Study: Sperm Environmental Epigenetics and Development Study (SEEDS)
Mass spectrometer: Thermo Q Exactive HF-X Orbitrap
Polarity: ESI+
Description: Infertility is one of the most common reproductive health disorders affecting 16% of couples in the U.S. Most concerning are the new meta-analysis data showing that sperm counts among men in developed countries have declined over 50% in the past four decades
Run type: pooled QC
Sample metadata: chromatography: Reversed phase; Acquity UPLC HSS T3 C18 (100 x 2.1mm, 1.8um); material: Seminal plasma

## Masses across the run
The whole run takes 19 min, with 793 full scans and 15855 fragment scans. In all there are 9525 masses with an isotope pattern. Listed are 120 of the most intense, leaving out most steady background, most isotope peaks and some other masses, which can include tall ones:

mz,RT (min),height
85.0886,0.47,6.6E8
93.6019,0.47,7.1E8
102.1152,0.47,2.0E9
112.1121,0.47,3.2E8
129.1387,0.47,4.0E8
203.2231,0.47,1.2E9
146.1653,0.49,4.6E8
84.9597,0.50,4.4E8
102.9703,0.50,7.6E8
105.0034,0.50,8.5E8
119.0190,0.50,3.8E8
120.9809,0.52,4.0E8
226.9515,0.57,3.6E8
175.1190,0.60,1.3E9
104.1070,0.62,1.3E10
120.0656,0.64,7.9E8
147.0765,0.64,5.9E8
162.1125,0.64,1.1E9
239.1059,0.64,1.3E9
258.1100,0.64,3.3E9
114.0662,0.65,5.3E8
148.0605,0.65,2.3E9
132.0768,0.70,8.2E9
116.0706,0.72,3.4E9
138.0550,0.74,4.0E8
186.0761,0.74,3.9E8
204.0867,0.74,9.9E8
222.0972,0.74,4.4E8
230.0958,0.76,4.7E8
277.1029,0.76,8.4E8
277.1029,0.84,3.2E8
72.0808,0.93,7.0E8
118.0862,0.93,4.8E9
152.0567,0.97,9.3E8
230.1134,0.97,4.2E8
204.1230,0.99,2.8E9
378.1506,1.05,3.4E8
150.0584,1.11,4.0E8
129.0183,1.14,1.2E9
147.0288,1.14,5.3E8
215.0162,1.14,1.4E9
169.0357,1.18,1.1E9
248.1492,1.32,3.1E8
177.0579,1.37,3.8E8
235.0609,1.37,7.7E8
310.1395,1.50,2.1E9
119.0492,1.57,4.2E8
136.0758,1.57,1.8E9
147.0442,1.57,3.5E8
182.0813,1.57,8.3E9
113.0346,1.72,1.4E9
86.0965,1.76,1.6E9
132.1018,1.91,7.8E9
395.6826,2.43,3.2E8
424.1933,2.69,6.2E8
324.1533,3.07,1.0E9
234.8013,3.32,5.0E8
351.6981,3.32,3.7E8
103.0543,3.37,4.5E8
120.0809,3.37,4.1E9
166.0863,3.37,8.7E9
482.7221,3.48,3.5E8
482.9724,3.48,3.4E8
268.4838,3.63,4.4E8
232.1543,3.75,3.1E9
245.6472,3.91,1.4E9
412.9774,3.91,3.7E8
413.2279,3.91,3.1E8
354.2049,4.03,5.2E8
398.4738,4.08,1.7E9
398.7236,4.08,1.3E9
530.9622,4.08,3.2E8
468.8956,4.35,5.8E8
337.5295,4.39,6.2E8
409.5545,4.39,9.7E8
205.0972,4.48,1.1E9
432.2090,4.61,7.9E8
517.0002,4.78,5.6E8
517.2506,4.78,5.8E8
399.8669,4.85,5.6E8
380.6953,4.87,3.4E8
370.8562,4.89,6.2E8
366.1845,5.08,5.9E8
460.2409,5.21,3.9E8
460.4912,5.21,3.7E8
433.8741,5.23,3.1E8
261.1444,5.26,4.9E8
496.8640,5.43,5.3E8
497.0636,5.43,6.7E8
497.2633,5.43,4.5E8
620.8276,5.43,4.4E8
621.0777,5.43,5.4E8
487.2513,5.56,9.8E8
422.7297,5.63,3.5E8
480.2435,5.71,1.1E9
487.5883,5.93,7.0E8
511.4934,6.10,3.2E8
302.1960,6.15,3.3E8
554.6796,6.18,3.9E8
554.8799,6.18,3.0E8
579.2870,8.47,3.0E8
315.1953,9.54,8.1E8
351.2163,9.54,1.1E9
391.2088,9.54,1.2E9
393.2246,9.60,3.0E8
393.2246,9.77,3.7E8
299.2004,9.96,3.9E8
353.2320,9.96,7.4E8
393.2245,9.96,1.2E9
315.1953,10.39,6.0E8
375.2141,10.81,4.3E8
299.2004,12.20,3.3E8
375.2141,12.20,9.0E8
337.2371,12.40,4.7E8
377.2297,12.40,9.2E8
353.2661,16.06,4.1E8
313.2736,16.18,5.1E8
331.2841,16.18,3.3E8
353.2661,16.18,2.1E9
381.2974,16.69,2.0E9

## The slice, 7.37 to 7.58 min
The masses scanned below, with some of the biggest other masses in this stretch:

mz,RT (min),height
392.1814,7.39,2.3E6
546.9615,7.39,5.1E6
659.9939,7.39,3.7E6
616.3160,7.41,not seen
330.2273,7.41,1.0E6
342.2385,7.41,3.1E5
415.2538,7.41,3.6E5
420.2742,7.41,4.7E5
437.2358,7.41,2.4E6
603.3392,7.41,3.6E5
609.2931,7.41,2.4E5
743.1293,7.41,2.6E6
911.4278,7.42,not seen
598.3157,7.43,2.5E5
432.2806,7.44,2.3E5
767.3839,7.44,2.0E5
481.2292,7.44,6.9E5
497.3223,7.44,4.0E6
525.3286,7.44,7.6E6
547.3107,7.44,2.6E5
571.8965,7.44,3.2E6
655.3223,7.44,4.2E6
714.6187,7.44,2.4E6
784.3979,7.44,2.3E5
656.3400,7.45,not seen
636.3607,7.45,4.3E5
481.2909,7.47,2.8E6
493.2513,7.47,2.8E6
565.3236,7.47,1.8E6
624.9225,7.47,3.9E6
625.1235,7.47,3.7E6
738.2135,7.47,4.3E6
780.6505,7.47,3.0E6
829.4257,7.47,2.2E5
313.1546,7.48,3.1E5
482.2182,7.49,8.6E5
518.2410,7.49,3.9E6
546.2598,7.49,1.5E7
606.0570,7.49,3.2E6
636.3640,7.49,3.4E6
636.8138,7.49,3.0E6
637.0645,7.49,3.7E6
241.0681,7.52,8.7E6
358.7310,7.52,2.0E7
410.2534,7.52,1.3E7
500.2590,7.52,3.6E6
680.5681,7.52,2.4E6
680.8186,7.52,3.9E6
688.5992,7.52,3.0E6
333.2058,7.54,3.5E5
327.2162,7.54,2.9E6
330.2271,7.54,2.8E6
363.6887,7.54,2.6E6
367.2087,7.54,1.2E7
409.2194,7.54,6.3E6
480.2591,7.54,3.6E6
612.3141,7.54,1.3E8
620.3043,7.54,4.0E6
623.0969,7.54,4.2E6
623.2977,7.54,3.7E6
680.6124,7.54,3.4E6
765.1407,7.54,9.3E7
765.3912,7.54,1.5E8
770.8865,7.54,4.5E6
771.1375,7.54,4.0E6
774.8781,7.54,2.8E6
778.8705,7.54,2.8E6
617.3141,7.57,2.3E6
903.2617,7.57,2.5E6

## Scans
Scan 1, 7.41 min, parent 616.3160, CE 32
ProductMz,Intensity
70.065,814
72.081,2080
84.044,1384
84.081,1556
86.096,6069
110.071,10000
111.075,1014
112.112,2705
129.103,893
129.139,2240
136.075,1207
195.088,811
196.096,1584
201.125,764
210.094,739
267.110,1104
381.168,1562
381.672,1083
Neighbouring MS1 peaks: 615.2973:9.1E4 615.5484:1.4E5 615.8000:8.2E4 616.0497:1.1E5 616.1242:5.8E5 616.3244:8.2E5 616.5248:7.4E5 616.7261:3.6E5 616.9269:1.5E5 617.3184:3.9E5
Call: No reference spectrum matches. Ranked ion formulas (unconfirmed): C31H46N5O6S+ 0.10. By mass alone: 129.139 C7H17N2+, 112.112 C7H14N+, 110.071 C5H8N3+, 86.096 C5H12N+, 84.081 C5H10N+, 84.044 C4H6NO+, 72.081 C4H10N+, 70.065 C4H8N+. Often a marker: 110.071 (histidine immonium), 86.096 (leucine or isoleucine immonium), 84.081 (lysine or pipecolate immonium); isomers are possible.

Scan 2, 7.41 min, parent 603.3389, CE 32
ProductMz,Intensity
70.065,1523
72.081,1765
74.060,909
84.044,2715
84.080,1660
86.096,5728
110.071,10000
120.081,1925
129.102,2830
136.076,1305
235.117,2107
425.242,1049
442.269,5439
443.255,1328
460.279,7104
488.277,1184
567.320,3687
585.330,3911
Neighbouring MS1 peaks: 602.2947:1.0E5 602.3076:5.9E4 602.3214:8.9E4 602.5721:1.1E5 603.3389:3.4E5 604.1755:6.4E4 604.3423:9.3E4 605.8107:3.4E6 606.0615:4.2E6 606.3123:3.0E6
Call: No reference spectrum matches. Ranked ion formulas (unconfirmed): C31H47N4O8+ 0.44. Precursor loses H2O to 585.330, 2 H2O to 567.320. By mass alone: 136.076 C8H10NO+, 129.102 C6H13N2O+, 120.081 C8H10N+, 110.071 C5H8N3+, 86.096 C5H12N+, 84.080 C5H10N+, 84.044 C4H6NO+, 74.060 C3H8NO+, 72.081 C4H10N+, 70.065 C4H8N+. Often a marker: 120.081 (phenylalanine immonium), 110.071 (histidine immonium), 86.096 (leucine or isoleucine immonium); isomers are possible.

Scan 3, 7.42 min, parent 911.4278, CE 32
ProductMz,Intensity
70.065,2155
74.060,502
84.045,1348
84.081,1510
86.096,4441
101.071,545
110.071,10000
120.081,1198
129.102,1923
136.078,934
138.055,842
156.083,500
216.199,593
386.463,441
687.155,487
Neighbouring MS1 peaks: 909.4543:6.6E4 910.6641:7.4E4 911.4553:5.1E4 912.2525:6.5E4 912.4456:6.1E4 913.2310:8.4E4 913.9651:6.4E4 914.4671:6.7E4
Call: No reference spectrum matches. No confident formula. By mass alone: 138.055 C7H8NO2+, 129.102 C6H13N2O+, 120.081 C8H10N+, 110.071 C5H8N3+, 101.071 C4H9N2O+, 86.096 C5H12N+, 84.081 C5H10N+, 84.045 C4H6NO+, 74.060 C3H8NO+, 70.065 C4H8N+. Often a marker: 110.071 (histidine immonium), 86.096 (leucine or isoleucine immonium), 84.081 (lysine or pipecolate immonium); isomers are possible.

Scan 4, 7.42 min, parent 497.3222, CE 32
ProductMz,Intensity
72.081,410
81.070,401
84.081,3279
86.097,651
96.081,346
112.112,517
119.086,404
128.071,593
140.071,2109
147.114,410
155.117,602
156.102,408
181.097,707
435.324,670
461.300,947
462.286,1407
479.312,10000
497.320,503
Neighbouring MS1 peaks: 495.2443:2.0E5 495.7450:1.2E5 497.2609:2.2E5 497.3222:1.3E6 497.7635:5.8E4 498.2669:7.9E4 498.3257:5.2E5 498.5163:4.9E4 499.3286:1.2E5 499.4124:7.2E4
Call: Best ion formula, uncertain: C26H45N2O7+.
Peak assignments:
- 72.081 C4H10N+
- 81.070 C6H9+
- 84.081 C5H10N+
- 86.097 C5H12N+
- 112.112 C7H14N+
- 119.086 C9H11+
- 128.071 C6H10NO2+
- 140.071 C7H10NO2+
- 155.117 C8H15N2O+
- 156.102 C8H14NO2+
- 181.097 C9H13N2O2+
- 435.324 C25H43N2O4+ (CH2O3 lost)
- 461.300 C26H41N2O5+ (2 H2O lost)
- 462.286 C26H40NO6+ (H2O + NH3 lost)
- 479.312 C26H43N2O6+ (H2O lost)
- 497.320 C26H45N2O7+ (precursor)

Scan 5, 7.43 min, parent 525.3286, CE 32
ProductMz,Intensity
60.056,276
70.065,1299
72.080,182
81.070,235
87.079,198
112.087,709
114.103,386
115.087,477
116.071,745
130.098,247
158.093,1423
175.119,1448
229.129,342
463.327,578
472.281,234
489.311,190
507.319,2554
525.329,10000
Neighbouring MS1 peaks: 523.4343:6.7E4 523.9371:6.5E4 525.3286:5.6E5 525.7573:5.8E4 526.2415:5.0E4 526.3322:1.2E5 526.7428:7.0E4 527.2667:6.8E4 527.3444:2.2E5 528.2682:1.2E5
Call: Likely formula C26H44N4O7 ([M+H]+, ion C26H45N4O7+).
Peak assignments:
- 70.065 C4H8N+
- 72.080 C4H10N+
- 81.070 C6H9+
- 112.087 C5H10N3+
- 114.103 C5H12N3+
- 115.087 C5H11N2O+
- 116.071 C5H10NO2+
- 130.098 C5H12N3O+
- 158.093 C6H12N3O2+
- 175.119 C6H15N4O2+
- 463.327 C25H43N4O4+ (CH2O3 lost)
- 472.281 C26H38N3O5+ (2 H2O + NH3 lost)
- 507.319 C26H43N4O6+ (H2O lost)
- 525.329 C26H45N4O7+ (precursor)

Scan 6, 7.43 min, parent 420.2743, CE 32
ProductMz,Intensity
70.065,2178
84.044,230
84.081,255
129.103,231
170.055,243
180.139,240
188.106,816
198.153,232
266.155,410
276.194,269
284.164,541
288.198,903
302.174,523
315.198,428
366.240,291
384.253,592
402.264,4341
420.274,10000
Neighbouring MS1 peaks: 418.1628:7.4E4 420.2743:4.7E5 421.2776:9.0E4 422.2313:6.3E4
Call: Ion formula C24H38NO5+; adduct and structure open.
Peak assignments:
- 70.065 C4H8N+
- 84.044 C4H6NO+
- 84.081 C5H10N+
- 180.139 C11H18NO+
- 188.106 C12H14NO+
- 302.174 C18H24NO3+ (C6H14O2 lost)
- 384.253 C24H34NO3+ (2 H2O lost)
- 402.264 C24H36NO4+ (H2O lost)
- 420.274 C24H38NO5+ (precursor)

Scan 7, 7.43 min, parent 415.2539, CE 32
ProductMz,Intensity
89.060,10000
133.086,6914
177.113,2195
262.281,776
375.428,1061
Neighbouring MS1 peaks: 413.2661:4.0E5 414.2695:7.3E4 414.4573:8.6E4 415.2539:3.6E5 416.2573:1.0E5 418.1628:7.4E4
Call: Best structure, with high confidence: Nonaethylene glycol, OCCOCCOCCOCCOCCOCCOCCOCCOCCO (C18H38O10, [M+H]+).
Peak assignments:
- 89.060 C4H9O2+ (piece *CCOCCO)
- 133.086 C6H13O3+ (piece *CCOCCOCCO)
Structure candidates for C18H38O10 [M+H]+, most likely first:
- Nonaethylene glycol, OCCOCCOCCOCCOCCOCCOCCOCCOCCO 91%
- not listed 9%

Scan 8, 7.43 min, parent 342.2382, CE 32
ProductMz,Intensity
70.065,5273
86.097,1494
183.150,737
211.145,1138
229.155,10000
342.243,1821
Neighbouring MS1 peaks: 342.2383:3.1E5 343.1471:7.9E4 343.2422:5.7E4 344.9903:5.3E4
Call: Neutral formula C17H31N3O4 ([M+H]+); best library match diprotin A, SMILES CCC(C)C(N)C(=O)N1CCCC1C(=O)NC(C(=O)O)C(C)CC. Isomers are not excluded.
Peak assignments:
- 70.065 C4H8N+
- 86.097 C5H12N+
- 183.150 C10H19N2O+ (C7H13NO3 lost)
- 229.155 C11H21N2O3+ (C6H11NO lost)
- 342.243 C17H32N3O4+ (precursor)

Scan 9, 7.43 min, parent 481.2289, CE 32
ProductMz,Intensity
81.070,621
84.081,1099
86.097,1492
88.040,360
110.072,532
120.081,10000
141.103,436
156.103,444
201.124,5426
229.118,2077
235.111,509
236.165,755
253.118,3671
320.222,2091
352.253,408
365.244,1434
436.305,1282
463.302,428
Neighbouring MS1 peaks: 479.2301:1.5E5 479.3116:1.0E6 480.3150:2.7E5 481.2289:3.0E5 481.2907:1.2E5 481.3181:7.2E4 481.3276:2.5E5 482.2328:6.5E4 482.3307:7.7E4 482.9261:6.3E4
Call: Likely formula C22H32N4O8 ([M+H]+, ion C22H33N4O8+). Likely class: Polypeptides.
Peak assignments:
- 81.070 C6H9+
- 84.081 C5H10N+
- 86.097 C5H12N+
- 110.072 C5H8N3+
- 120.081 C8H10N+
- 141.103 C7H13N2O+
- 201.124 C9H17N2O3+
- 229.118 C10H17N2O4+
- 235.111 C17H15O+
- 236.165 C14H22NO2+
- 253.118 C12H17N2O4+
- 320.222 C19H30NO3+ (C3H3N3O5 lost)
- 365.244 C20H33N2O4+ (C2N2O4 lost)

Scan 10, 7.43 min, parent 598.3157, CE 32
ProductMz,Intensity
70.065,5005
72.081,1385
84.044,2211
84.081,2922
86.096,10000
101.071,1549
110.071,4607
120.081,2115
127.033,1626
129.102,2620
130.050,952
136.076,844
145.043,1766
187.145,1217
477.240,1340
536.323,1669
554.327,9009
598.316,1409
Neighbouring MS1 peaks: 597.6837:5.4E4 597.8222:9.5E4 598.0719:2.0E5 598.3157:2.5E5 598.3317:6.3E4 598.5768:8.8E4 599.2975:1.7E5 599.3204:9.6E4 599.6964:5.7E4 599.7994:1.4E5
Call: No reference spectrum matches. Ranked ion formulas (unconfirmed): C29H48N3O8S+ 0.08. Precursor loses CO2 to 554.327. By mass alone: 136.076 C8H10NO+, 130.050 C5H8NO3+, 129.102 C6H13N2O+, 120.081 C8H10N+, 110.071 C5H8N3+, 101.071 C4H9N2O+, 86.096 C5H12N+, 84.081 C5H10N+, 84.044 C4H6NO+, 72.081 C4H10N+, 70.065 C4H8N+. Often a marker: 120.081 (phenylalanine immonium), 110.071 (histidine immonium), 86.096 (leucine or isoleucine immonium); isomers are possible. The spectrum may be mixed.

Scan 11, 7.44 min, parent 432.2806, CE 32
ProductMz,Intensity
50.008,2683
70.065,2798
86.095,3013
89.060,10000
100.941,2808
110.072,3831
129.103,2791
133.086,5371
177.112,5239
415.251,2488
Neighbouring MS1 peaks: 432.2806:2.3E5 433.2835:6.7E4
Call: Ion formula C18H42NO10+; adduct and structure open. This ion alone may not settle the call.
Peak assignments:
- 89.060 C4H9O2+
- 133.086 C6H13O3+
- 177.112 C8H17O4+

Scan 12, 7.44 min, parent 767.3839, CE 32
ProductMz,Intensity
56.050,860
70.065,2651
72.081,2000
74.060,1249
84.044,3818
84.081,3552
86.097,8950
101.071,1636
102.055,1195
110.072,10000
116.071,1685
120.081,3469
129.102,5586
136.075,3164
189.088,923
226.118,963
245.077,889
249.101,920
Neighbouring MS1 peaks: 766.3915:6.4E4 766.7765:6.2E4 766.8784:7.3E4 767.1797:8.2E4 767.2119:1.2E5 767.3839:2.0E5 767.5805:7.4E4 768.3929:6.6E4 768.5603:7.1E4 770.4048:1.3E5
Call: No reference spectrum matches. No confident formula. By mass alone: 129.102 C6H13N2O+, 120.081 C8H10N+, 110.072 C5H8N3+, 102.055 C4H8NO2+, 101.071 C4H9N2O+, 86.097 C5H12N+, 84.081 C5H10N+, 84.044 C4H6NO+, 74.060 C3H8NO+, 72.081 C4H10N+, 70.065 C4H8N+, 56.050 C3H6N+. Often a marker: 120.081 (phenylalanine immonium), 110.072 (histidine immonium), 86.097 (leucine or isoleucine immonium); isomers are possible. The spectrum may be mixed.

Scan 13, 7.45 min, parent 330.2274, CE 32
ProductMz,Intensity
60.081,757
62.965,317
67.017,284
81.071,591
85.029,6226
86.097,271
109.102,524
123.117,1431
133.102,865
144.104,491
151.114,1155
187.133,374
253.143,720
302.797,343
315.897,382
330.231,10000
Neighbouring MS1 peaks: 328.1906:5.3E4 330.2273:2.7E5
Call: acylcarnitine; CAR 10:1;O; C17H31NO5; [M+H]+.
Peak assignments:
- 60.081 C3H10N+
- 67.017 C4H3O+
- 81.071 C6H9+
- 85.029 C4H5O2+
- 86.097 C5H12N+
- 109.102 C8H13+
- 123.117 C9H15+
- 187.133 C10H19O3+ (C7H13NO2 lost)
- 330.231 C17H32NO5+ (precursor)

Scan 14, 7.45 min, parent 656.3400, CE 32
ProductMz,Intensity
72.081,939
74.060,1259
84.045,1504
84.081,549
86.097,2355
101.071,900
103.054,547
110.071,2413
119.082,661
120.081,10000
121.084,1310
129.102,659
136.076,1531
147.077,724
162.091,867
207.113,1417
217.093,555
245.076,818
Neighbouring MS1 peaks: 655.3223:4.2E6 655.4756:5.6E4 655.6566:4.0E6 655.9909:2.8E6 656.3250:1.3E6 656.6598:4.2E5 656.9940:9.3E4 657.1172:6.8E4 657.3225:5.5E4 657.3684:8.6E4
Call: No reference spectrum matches. No confident formula. By mass alone: 147.077 C5H11N2O3+, 136.076 C8H10NO+, 129.102 C6H13N2O+, 120.081 C8H10N+, 119.082 C4H11N2O2+, 110.071 C5H8N3+, 103.054 C8H7+, 101.071 C4H9N2O+, 86.097 C5H12N+, 84.081 C5H10N+, 84.045 C4H6NO+, 74.060 C3H8NO+, 72.081 C4H10N+. Often a marker: 136.076 (tyrosine immonium), 120.081 (phenylalanine immonium), 110.071 (histidine immonium); isomers are possible. The spectrum may be mixed.

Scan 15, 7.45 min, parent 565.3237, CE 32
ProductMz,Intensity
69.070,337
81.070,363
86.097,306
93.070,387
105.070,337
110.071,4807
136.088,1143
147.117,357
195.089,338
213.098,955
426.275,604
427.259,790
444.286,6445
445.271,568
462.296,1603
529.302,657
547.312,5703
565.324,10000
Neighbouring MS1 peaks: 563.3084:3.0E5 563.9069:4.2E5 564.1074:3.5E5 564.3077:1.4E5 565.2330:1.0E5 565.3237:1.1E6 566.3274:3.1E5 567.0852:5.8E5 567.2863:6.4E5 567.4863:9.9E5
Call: Best ion formula, uncertain: C28H45N4O8+.
Peak assignments:
- 69.070 C5H9+
- 81.070 C6H9+
- 86.097 C5H12N+
- 93.070 C7H9+
- 105.070 C8H9+
- 110.071 C5H8N3+
- 136.088 C7H10N3+
- 147.117 C11H15+
- 213.098 C8H13N4O3+
- 426.275 C25H36N3O3+ (C3H9NO5 lost)
- 427.259 C25H35N2O4+ (C3H10N2O4 lost)
- 444.286 C25H38N3O4+ (C3H7NO4 lost)
- 445.271 C25H37N2O5+ (C3H8N2O3 lost)
- 462.296 C25H40N3O5+ (C3H5NO3 lost)
- 529.302 C28H41N4O6+ (2 H2O lost)
- 547.312 C28H43N4O7+ (H2O lost)
- 565.324 C28H45N4O8+ (precursor)

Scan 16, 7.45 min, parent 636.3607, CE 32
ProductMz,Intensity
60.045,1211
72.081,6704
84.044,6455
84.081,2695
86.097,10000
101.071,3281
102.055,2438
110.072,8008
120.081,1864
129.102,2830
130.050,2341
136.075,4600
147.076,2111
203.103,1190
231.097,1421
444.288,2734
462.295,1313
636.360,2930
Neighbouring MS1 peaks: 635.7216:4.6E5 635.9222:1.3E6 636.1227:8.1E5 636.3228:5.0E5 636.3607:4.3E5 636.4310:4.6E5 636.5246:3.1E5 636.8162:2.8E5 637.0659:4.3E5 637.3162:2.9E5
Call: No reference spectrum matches. Ranked ion formulas (unconfirmed): C31H50N5O9+ 0.36. By mass alone: 147.076 C5H11N2O3+, 130.050 C5H8NO3+, 129.102 C6H13N2O+, 120.081 C8H10N+, 110.072 C5H8N3+, 102.055 C4H8NO2+, 101.071 C4H9N2O+, 86.097 C5H12N+, 84.081 C5H10N+, 84.044 C4H6NO+, 72.081 C4H10N+, 60.045 C2H6NO+. Often a marker: 120.081 (phenylalanine immonium), 110.072 (histidine immonium), 86.097 (leucine or isoleucine immonium); isomers are possible. The spectrum may be mixed.

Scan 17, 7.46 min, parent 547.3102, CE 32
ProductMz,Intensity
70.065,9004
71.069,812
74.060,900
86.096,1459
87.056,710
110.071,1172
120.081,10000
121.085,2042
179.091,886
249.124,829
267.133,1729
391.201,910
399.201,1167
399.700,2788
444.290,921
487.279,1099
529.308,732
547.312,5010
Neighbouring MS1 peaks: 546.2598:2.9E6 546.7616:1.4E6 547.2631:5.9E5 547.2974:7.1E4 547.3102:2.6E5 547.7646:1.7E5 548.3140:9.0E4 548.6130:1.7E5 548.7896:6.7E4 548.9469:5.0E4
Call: Comes out with scan 5, and together they fit one molecule, C26H44N4O7, as [M+H]+ there and [M+Na]+ here. That would make the ion C26H44N4NaO7+.
Peak assignments:
- 70.065 C4H8N+
- 74.060 C3H8NO+
- 86.096 C5H12N+
- 87.056 C3H7N2O+
- 110.071 C5H8N3+
- 120.081 C8H10N+
- 249.124 C13H17N2O3+
- 267.133 C13H19N2O4+
- 391.201 C24H27N2O3+
- 399.201 C19H28N4NaO4+ (C7H16O3 lost)
- 487.279 C25H40N2NaO6+ (CH4N2O lost)
- 547.312 C26H44N4NaO7+ (precursor)

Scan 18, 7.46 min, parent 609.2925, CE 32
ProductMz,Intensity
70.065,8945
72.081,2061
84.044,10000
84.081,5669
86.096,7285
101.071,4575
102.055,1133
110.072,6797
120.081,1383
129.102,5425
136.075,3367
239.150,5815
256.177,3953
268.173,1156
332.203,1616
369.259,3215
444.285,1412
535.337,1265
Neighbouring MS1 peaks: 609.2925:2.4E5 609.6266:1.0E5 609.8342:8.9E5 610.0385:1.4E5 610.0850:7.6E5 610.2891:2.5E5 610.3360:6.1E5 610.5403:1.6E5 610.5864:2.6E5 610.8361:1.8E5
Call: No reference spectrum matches. No confident formula. By mass alone: 129.102 C6H13N2O+, 120.081 C8H10N+, 110.072 C5H8N3+, 102.055 C4H8NO2+, 101.071 C4H9N2O+, 86.096 C5H12N+, 84.081 C5H10N+, 84.044 C4H6NO+, 72.081 C4H10N+, 70.065 C4H8N+. Often a marker: 110.072 (histidine immonium), 86.096 (leucine or isoleucine immonium), 84.081 (lysine or pipecolate immonium); isomers are possible. The spectrum may be mixed.

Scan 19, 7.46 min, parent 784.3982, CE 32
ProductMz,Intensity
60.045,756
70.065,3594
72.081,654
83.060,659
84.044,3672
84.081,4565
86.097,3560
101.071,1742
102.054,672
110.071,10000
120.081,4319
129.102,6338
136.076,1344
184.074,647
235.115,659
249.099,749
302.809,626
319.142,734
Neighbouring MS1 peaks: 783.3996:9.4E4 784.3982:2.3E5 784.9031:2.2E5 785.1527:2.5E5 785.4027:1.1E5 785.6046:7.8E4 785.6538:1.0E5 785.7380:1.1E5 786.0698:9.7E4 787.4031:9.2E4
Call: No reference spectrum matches. No confident formula. By mass alone: 136.076 C8H10NO+, 129.102 C6H13N2O+, 120.081 C8H10N+, 110.071 C5H8N3+, 101.071 C4H9N2O+, 86.097 C5H12N+, 84.081 C5H10N+, 84.044 C4H6NO+, 83.060 C4H7N2+, 72.081 C4H10N+, 70.065 C4H8N+, 60.045 C2H6NO+. Often a marker: 120.081 (phenylalanine immonium), 110.071 (histidine immonium), 84.081 (lysine or pipecolate immonium); isomers are possible.

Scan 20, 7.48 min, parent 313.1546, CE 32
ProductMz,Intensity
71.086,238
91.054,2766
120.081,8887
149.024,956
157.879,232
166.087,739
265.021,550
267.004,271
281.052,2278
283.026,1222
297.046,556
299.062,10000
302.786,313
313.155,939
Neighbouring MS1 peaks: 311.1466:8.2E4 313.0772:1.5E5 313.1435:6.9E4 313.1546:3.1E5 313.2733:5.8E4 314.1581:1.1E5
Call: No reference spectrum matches. No confident formula. By mass alone: 120.081 C8H10N+, 91.054 C7H7+. Often a marker: 120.081 (phenylalanine immonium), 91.054 (benzyl or tropylium); isomers are possible.

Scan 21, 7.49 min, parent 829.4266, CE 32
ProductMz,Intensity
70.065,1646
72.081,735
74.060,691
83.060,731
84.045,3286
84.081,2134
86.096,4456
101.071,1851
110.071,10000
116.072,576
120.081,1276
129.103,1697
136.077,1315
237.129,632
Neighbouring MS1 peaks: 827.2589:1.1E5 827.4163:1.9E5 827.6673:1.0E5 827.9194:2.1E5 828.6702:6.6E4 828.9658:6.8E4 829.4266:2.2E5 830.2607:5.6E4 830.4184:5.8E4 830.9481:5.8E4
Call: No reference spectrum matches. No confident formula. By mass alone: 120.081 C8H10N+, 110.071 C5H8N3+, 101.071 C4H9N2O+, 86.096 C5H12N+, 84.081 C5H10N+, 84.045 C4H6NO+, 83.060 C4H7N2+, 74.060 C3H8NO+, 72.081 C4H10N+, 70.065 C4H8N+. Often a marker: 110.071 (histidine immonium), 86.096 (leucine or isoleucine immonium), 84.081 (lysine or pipecolate immonium); isomers are possible.

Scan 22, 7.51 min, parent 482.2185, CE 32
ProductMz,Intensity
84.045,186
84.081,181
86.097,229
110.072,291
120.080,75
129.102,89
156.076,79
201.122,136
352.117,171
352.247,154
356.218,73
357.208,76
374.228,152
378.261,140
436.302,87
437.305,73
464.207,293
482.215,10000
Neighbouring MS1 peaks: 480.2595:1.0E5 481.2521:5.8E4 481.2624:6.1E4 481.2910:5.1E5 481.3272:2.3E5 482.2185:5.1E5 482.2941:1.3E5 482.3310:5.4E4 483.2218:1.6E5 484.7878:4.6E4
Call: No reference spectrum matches. No confident formula. By mass alone: 129.102 C6H13N2O+, 120.080 C8H10N+, 110.072 C5H8N3+, 86.097 C5H12N+, 84.081 C5H10N+, 84.045 C4H6NO+. Often a marker: 120.080 (phenylalanine immonium), 110.072 (histidine immonium), 86.097 (leucine or isoleucine immonium); isomers are possible.

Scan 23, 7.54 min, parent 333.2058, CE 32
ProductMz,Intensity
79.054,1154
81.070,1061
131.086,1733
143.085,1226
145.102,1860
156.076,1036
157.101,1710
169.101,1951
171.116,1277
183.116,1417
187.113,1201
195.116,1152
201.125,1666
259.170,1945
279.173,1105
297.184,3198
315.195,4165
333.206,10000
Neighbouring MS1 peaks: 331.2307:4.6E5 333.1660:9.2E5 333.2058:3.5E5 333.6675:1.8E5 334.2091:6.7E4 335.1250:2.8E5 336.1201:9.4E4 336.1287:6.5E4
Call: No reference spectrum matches. No confident formula. Precursor loses H2O to 315.195, 2 H2O to 297.184. By mass alone: 169.101 C13H13+, 157.101 C12H13+, 145.102 C11H13+, 143.085 C11H11+, 131.086 C10H11+, 81.070 C6H9+, 79.054 C6H7+. The spectrum may be mixed.

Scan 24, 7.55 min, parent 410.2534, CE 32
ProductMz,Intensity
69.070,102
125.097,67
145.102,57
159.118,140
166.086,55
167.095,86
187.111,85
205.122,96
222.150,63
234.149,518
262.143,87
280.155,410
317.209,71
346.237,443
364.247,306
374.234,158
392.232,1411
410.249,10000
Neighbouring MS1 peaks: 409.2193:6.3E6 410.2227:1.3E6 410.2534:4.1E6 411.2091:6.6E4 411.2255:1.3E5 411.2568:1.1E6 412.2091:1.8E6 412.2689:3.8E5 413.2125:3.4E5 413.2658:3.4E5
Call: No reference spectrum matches. No confident formula. Precursor loses CH2O2 to 364.247, CH2O2 + H2O to 346.237. By mass alone: 69.070 C5H9+.

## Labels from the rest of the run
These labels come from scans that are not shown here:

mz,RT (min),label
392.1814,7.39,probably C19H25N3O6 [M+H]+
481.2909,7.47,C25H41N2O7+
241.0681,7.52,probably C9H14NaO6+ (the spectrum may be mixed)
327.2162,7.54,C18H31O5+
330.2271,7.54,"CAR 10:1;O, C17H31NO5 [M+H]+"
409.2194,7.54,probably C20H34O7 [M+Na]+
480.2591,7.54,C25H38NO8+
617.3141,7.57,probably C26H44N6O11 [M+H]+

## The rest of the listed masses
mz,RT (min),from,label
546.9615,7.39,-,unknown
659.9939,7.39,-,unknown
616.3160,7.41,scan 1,unknown
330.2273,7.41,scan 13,"CAR 10:1;O, C17H31NO5 [M+H]+"
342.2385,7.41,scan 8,"putatively diprotin A or an isomer, C17H31N3O4 [M+H]+"
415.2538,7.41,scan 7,"Nonaethylene glycol, C18H38O10 [M+H]+, usually a lab contaminant"
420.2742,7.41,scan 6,C24H38NO5+
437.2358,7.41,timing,"probably [M+Na]+ of the molecule that gives 415.2538 (Nonaethylene glycol), usually a lab contaminant"
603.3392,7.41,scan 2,unknown
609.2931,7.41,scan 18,unknown
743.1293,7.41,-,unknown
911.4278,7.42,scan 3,unknown
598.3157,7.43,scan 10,unknown
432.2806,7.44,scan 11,probably C18H42NO10+
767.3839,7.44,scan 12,unknown
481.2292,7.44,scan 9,probably C22H32N4O8 [M+H]+
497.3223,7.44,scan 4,tentatively C26H45N2O7+
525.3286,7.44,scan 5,probably C26H44N4O7 [M+H]+
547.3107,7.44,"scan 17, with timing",probably [M+Na]+ of the molecule that gives 525.3286 (C26H44N4O7)
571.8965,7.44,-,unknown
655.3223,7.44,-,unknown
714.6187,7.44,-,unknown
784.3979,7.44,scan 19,unknown
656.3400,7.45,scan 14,unknown
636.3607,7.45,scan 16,unknown
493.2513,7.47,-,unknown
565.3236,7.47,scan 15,tentatively C28H45N4O8+
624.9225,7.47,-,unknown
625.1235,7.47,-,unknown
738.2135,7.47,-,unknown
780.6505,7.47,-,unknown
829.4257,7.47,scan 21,unknown
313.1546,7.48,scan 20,unknown
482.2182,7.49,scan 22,unknown
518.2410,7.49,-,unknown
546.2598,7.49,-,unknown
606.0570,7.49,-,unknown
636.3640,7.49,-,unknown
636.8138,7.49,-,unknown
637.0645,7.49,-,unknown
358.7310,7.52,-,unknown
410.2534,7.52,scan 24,unknown
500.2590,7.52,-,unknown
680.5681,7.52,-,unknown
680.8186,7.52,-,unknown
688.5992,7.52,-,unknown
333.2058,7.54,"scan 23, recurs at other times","unknown (perhaps background, or a peak's tail)"
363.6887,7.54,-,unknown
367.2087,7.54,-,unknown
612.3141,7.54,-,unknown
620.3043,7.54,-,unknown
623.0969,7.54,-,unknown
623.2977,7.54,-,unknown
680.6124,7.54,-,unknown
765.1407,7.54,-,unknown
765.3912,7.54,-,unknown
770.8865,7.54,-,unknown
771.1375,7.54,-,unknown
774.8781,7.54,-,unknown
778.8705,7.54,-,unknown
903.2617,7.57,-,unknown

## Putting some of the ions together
- At 7.41 min, 2 masses probably come from one molecule, Nonaethylene glycol (C18H38O10), usually a lab contaminant: 415.2538 [M+H]+ and 437.2358 [M+Na]+.
- At 7.44 min, 2 masses probably come from one molecule, C26H44N4O7: 525.3286 [M+H]+ and 547.3107 [M+Na]+.